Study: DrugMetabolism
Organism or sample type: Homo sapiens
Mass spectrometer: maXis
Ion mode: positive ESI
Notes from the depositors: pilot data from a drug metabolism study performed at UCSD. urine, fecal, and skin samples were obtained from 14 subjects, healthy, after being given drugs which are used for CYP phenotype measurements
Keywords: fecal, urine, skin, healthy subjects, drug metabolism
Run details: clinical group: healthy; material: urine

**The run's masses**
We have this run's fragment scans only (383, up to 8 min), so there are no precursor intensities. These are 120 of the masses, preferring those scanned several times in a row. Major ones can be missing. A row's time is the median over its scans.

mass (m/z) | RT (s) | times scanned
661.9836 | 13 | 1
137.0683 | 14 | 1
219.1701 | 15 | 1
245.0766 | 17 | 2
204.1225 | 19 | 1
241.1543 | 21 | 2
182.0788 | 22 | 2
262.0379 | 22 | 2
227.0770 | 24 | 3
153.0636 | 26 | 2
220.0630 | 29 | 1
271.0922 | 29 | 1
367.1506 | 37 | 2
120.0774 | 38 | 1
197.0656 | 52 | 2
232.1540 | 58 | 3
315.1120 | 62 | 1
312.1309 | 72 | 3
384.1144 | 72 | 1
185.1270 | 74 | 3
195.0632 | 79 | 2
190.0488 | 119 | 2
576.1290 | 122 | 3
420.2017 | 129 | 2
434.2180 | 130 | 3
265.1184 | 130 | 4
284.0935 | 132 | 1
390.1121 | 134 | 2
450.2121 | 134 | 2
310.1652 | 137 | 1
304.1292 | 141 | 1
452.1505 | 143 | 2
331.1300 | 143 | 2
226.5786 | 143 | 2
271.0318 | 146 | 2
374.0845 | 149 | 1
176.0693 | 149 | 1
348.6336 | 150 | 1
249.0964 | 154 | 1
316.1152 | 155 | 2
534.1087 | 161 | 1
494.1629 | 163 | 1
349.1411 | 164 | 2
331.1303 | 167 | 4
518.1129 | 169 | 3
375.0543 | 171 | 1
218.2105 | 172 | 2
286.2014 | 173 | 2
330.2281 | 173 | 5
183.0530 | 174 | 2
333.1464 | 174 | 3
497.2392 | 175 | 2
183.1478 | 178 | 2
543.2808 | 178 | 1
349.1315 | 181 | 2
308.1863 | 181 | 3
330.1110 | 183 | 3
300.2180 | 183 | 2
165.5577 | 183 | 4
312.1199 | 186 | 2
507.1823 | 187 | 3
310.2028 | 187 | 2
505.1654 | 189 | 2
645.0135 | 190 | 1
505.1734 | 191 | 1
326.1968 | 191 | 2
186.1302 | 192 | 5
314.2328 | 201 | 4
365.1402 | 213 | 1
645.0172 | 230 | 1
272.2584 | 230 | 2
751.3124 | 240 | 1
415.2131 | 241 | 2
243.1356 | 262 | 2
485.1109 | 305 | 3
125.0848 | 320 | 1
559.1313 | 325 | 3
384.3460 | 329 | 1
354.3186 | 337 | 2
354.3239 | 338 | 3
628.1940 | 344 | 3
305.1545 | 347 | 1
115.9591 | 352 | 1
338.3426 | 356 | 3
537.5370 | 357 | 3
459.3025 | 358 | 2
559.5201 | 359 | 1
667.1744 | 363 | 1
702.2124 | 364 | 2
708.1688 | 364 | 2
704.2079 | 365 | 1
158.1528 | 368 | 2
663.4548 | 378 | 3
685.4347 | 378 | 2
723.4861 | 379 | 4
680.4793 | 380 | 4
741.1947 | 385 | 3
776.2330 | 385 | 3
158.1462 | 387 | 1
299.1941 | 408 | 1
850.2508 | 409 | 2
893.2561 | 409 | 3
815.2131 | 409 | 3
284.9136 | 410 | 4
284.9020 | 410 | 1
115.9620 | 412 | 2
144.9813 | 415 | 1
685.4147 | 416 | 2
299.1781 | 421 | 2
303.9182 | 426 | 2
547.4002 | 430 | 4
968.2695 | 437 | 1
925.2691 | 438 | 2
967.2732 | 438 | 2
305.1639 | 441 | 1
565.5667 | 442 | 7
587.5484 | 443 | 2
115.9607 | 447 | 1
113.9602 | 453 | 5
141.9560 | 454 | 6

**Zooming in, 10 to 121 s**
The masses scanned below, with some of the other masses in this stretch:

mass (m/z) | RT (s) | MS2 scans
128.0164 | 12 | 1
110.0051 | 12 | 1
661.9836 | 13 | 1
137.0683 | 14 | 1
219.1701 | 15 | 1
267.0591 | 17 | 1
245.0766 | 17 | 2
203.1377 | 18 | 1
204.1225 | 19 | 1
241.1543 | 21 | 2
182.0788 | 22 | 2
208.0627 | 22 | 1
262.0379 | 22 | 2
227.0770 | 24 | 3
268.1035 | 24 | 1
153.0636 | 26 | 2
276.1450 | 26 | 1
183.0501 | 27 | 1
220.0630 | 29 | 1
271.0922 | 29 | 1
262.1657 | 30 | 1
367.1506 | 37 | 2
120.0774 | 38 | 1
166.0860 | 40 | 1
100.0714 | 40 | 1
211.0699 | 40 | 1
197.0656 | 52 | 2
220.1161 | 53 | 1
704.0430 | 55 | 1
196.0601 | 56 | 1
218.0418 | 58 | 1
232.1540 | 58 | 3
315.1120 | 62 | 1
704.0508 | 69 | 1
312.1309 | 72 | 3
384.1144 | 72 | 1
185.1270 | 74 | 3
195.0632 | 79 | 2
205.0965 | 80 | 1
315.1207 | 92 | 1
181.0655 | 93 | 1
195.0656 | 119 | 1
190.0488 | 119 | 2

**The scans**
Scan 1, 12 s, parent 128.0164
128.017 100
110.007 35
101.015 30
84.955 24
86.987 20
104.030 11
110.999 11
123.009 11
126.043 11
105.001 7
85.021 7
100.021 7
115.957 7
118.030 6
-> Tentative composition C5H6NOS+.

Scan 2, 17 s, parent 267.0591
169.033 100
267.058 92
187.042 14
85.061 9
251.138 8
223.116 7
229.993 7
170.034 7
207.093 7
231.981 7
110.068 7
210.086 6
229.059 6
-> [M+Na]+ of C9H12N2O6, probably Pseudouridine, O=c1[nH]cc(C2OC(CO)C(O)C2O)c(=O)[nH]1. This ion alone may not settle the call.

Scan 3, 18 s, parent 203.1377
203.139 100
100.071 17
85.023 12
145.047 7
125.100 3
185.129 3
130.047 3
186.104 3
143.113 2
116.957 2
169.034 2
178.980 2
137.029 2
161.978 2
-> Ion C9H19N2O3+, likely [M+H]+ of C9H18N2O3; structure open.

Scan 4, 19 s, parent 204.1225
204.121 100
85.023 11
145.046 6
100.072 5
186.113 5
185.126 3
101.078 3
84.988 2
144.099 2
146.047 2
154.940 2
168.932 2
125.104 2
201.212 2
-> The ion is C9H18NO4+.

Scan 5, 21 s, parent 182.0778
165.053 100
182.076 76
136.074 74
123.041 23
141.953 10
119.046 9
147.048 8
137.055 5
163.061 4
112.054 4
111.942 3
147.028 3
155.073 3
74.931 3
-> Tentative composition C7H13NNaO3+. This scan alone may not settle the call.
Peak assignments: 119.046 C6H8NaO+ (loss of CH5NO2); 123.041 C5H8NaO2+ (loss of C2H5NO); 136.074 C6H11NNaO+ (loss of CH2O2); 137.055 C6H10NaO2+ (loss of CH3NO); 165.053 C7H10NaO3+ (loss of NH3); 182.076 precursor

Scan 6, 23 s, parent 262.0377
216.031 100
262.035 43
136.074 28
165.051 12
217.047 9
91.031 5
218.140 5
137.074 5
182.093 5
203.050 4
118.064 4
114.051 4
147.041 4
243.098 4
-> Tentatively tyrosine O-sulfate, NC(Cc1ccc(OS(=O)(=O)O)cc1)C(=O)O (C9H11NO6S, [M+H]+). This scan alone may not settle the call.
Peak assignments: 136.074 C8H10NO+; 216.031 C8H10NO4S+ (loss of CH2O2); 262.035 precursor
Chance of each structure for C9H11NO6S [M+H]+: tyrosine O-sulfate, NC(Cc1ccc(OS(=O)(=O)O)cc1)C(=O)O (0.68); not listed (0.32)

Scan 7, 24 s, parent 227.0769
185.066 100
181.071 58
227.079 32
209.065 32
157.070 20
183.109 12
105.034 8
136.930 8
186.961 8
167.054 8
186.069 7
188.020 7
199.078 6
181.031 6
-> [M+H]+ of C8H10N4O4, probably 5-Acetylamino-6-formylamino-3-methyluracil, CC(=O)Nc1c(NC=O)[nH]c(=O)n(C)c1=O.
Peak assignments: 157.070 C5H9N4O2+ (loss of C3H2O2); 167.054 C6H7N4O2+ (loss of C2H4O2); 181.071 C7H9N4O2+ (loss of CH2O2); 185.066 C6H9N4O3+ (loss of C2H2O); 209.065 C8H9N4O3+ (loss of H2O)
Chance of each structure for C8H10N4O4 [M+H]+: 5-Acetylamino-6-formylamino-3-methyluracil, CC(=O)Nc1c(NC=O)[nH]c(=O)n(C)c1=O (0.77); not listed (0.23)

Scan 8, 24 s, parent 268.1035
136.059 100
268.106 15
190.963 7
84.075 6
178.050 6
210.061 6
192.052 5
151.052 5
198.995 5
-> [M+H]+ of C10H13N5O4; probably Adenosine, Nc1ncnc2c1ncn2C1OC(CO)C(O)C1O or a near isomer. This scan alone may not settle the call.
Peak assignments: 136.059 C4H10NO4+; 210.061 C7H8N5O3+ (loss of C3H6O)
Chance of each structure for C10H13N5O4 [M+H]+: Adenosine, Nc1ncnc2c1ncn2C1OC(CO)C(O)C1O (0.44); not listed (0.56)

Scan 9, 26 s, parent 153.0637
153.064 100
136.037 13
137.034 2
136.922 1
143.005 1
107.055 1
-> Tentative composition C5H10N2NaO2+. This scan alone may not settle the call.
Peak assignments: 136.037 C5H7NNaO2+ (loss of NH3); 153.064 precursor

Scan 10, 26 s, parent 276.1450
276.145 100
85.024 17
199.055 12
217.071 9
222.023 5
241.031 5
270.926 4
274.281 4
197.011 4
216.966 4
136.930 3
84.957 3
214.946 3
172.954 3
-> Tentative composition C12H22NO6+. This scan alone may not settle the call.

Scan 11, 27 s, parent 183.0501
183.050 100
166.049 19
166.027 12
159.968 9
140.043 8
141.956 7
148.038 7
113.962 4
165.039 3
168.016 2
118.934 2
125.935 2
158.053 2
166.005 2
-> Tentative composition C6H7N4O3+.

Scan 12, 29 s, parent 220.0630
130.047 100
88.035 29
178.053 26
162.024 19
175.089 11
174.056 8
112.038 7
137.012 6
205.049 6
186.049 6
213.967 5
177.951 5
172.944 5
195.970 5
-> The ion is C8H14NO4S+. This scan alone may not settle the call. Much of the strong signal is not assigned to this ion.

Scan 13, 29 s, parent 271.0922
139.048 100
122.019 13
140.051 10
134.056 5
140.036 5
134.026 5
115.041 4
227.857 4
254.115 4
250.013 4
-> Ion C11H15N2O6+, likely [M+H]+ of C11H14N2O6; structure open.
Peak assignments: 139.048 C6H7N2O2+
Chance of each structure for C11H14N2O6 [M+H]+: 1 Beta-ribofuranosylpyridin-4-one 3-carboxamide, NC(=O)c1cn(C2OC(CO)C(O)C2O)ccc1=O (0.13); NC(=O)c1cccn(C2OC(CO)C(O)C2O)c1=O (0.06); not listed (0.81)

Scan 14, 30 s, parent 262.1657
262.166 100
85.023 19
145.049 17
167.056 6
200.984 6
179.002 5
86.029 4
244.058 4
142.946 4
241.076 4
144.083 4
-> Tentative composition C12H24NO5+. This scan alone may not settle the call.

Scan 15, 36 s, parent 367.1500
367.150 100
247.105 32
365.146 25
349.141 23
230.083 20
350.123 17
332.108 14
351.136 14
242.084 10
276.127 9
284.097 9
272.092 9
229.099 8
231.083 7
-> Tentatively Tryptophan 2-C-mannoside, NC(Cc1c(C2OC(CO)C(O)C(O)C2O)[nH]c2ccccc12)C(=O)O (C17H22N2O7, [M+H]+).
Peak assignments: 231.083 C10H15O6+; 247.105 C13H15N2O3+; 272.092 C15H14NO4+; 332.108 C17H18NO6+ (loss of H2O + NH3); 349.141 C17H21N2O6+ (loss of H2O); 350.123 C17H20NO7+ (loss of NH3)
Chance of each structure for C17H22N2O7 [M+H]+: Tryptophan 2-C-mannoside, NC(Cc1c(C2OC(CO)C(O)C(O)C2O)[nH]c2ccccc12)C(=O)O (0.51); not listed (0.49)

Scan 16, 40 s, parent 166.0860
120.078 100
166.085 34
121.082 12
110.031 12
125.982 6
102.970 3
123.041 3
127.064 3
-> Tentative composition C9H12NO2+. This scan alone may not settle the call.

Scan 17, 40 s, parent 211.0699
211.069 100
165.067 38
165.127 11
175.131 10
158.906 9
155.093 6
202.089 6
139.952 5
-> The ion is C9H11N2O4+. This scan alone may not settle the call.

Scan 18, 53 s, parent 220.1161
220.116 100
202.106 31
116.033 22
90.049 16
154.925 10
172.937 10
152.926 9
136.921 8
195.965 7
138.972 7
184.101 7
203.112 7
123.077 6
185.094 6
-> Tentative composition C9H18NO5+.

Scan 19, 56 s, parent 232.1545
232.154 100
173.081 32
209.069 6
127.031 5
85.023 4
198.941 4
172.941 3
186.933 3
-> Tentative composition C11H22NO4+.
Peak assignments: 173.081 C8H13O4+ (loss of C3H9N); 232.154 precursor

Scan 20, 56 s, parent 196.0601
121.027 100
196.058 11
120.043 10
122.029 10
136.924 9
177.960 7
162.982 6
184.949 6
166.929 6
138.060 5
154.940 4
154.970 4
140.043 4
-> Ion C9H10NO4+, likely [M+H]+ of C9H9NO4; structure open. Class: Benzene and substituted derivatives. This scan alone may not settle the call.
Peak assignments: 120.043 C7H6NO+ (loss of C2H4O3); 121.027 C7H5O2+ (loss of C2H5NO2); 196.058 precursor
Chance of each structure for C9H9NO4 [M+H]+: Salicyluric acid, O=C(O)CNC(=O)c1ccccc1O (0.08); 4-Hydroxyhippuric acid, O=C(O)CNC(=O)c1ccc(O)cc1 (0.04); m-Hydroxyhippuric acid, O=C(O)CNC(=O)c1cccc(O)c1 (0.04); not listed (0.84)

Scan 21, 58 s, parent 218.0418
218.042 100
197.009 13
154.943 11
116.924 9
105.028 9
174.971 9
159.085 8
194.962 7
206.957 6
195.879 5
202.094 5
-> Elutes with scan 20, and the two masses fit one molecule, C9H9NO4, as [M+H]+ there and [M+Na]+ here. That would make the ion C9H9NNaO4+.

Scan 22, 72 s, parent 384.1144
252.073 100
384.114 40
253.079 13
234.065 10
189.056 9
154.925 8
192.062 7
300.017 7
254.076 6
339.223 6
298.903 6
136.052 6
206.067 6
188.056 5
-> [M+H]+ of C14H17N5O8, probably S-N6-succinyladenosine, O=C(O)CC(Nc1ncnc2c1ncn2C1OC(CO)C(O)C1O)C(=O)O.
Peak assignments: 206.067 C8H8N5O2+; 252.073 C9H10N5O4+ (piece *n1cnc2c(NC(CC(=O)O)C(=O)O)ncnc21); 300.017 C8H6N5O8+ (loss of C6H12); 384.114 precursor
Chance of each structure for C14H17N5O8 [M+H]+: S-N6-succinyladenosine, O=C(O)CC(Nc1ncnc2c1ncn2C1OC(CO)C(O)C1O)C(=O)O (0.88); not listed (0.12)

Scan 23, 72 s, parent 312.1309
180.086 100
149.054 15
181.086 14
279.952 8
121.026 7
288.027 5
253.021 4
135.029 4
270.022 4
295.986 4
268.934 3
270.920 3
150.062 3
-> Tentatively N2,N2-Dimethylguanosine, CN(C)c1nc2c(ncn2C2OC(CO)C(O)C2O)c(=O)[nH]1 or a related isomer (C12H17N5O5, [M+H]+).
Peak assignments: 121.026 C2H5N2O4+; 149.054 C4H9N2O4+
Chance of each structure for C12H17N5O5 [M+H]+: N2,N2-Dimethylguanosine, CN(C)c1nc2c(ncn2C2OC(CO)C(O)C2O)c(=O)[nH]1 (0.47); not listed (0.53)

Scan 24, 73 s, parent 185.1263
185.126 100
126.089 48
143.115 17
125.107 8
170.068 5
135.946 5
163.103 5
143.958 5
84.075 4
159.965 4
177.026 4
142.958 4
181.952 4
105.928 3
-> The ion is C9H17N2O2+. This scan alone may not settle the call.

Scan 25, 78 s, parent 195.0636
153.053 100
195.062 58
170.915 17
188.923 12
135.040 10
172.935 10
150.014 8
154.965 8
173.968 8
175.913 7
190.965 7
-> Tentatively Vanillin acetate, COc1cc(C=O)ccc1OC(C)=O or a related isomer (C10H10O4, [M+H]+). This scan alone may not settle the call.
Peak assignments: 153.053 C8H9O3+ (loss of C2H2O); 195.062 precursor
Chance of each structure for C10H10O4 [M+H]+: Vanillin acetate, COc1cc(C=O)ccc1OC(C)=O (0.28); not listed (0.72)

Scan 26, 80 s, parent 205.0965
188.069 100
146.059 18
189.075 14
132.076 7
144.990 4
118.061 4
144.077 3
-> [M+H]+ of C11H12N2O2, probably Tryptophan, NC(Cc1c[nH]c2ccccc12)C(=O)O. Class: Indoles and derivatives. This scan alone may not settle the call.
Peak assignments: 146.059 C9H8NO+ (loss of C2H5NO); 188.069 C11H10NO2+ (loss of NH3)
Chance of each structure for C11H12N2O2 [M+H]+: Tryptophan, NC(Cc1c[nH]c2ccccc12)C(=O)O (0.72); not listed (0.28)

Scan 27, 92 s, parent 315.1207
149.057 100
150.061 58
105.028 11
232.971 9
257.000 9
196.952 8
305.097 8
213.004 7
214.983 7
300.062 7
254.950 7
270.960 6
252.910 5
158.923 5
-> Tentative composition C18H19O5+. This scan alone may not settle the call. Much of the strong signal is not assigned to this ion.

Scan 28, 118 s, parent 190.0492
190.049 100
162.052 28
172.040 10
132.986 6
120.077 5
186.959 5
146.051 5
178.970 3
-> The ion is C10H8NO3+. This scan alone may not settle the call.

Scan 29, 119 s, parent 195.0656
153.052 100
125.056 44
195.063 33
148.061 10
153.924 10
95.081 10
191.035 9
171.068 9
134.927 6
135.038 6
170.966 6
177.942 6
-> The ion is C10H11O4+. This scan alone may not settle the call. Much of the strong signal is not assigned to this ion.

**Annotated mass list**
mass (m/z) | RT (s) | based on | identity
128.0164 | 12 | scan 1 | tentatively C5H6NOS+
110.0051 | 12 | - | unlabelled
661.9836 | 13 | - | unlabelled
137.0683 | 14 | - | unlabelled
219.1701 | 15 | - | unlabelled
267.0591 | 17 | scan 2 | likely Pseudouridine, C9H12N2O6 [M+Na]+
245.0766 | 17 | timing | probably [M+H]+ of the molecule that gives 267.0591 (likely Pseudouridine)
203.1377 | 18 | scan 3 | probably C9H18N2O3 [M+H]+
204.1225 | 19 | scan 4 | probably C9H18NO4+
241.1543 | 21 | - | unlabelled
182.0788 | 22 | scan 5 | tentatively C7H13NNaO3+
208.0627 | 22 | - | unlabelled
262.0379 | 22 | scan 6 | tentatively tyrosine O-sulfate, C9H11NO6S [M+H]+
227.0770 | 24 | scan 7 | likely 5-Acetylamino-6-formylamino-3-methyluracil, C8H10N4O4 [M+H]+
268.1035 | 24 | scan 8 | likely Adenosine or an isomer, C10H13N5O4 [M+H]+
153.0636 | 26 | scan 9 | tentatively C5H10N2NaO2+
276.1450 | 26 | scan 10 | tentatively C12H22NO6+
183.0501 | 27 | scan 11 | tentatively C6H7N4O3+
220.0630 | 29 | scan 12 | probably C8H14NO4S+ (the spectrum may be mixed)
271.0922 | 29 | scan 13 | probably C11H14N2O6 [M+H]+
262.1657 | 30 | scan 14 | tentatively C12H24NO5+
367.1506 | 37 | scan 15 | tentatively Tryptophan 2-C-mannoside, C17H22N2O7 [M+H]+
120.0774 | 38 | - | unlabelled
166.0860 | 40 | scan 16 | tentatively C9H12NO2+
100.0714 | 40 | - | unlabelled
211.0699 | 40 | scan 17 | probably C9H11N2O4+
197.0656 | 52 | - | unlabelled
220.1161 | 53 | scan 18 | tentatively C9H18NO5+
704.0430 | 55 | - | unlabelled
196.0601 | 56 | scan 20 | probably C9H9NO4 [M+H]+
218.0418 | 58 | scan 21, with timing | probably [M+Na]+ of the molecule that gives 196.0601 (C9H9NO4)
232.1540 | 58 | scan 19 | tentatively C11H22NO4+
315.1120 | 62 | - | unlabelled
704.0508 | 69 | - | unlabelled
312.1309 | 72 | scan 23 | tentatively N2,N2-Dimethylguanosine or an isomer, C12H17N5O5 [M+H]+
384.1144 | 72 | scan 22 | likely S-N6-succinyladenosine, C14H17N5O8 [M+H]+
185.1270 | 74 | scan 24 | probably C9H17N2O2+
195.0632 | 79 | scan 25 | tentatively Vanillin acetate or an isomer, C10H10O4 [M+H]+
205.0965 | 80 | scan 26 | likely Tryptophan, C11H12N2O2 [M+H]+
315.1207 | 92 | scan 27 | tentatively C18H19O5+ (the spectrum may be mixed)
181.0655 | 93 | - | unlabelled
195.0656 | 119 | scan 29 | probably C10H11O4+ (the spectrum may be mixed)
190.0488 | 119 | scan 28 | probably C10H8NO3+

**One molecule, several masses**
- At 17 s, 2 masses probably come from one molecule, likely Pseudouridine (C9H12N2O6): 267.0591 [M+Na]+ and 245.0766 [M+H]+.
- At 56 s, 2 masses probably come from one molecule, C9H9NO4: 196.0601 [M+H]+ and 218.0418 [M+Na]+.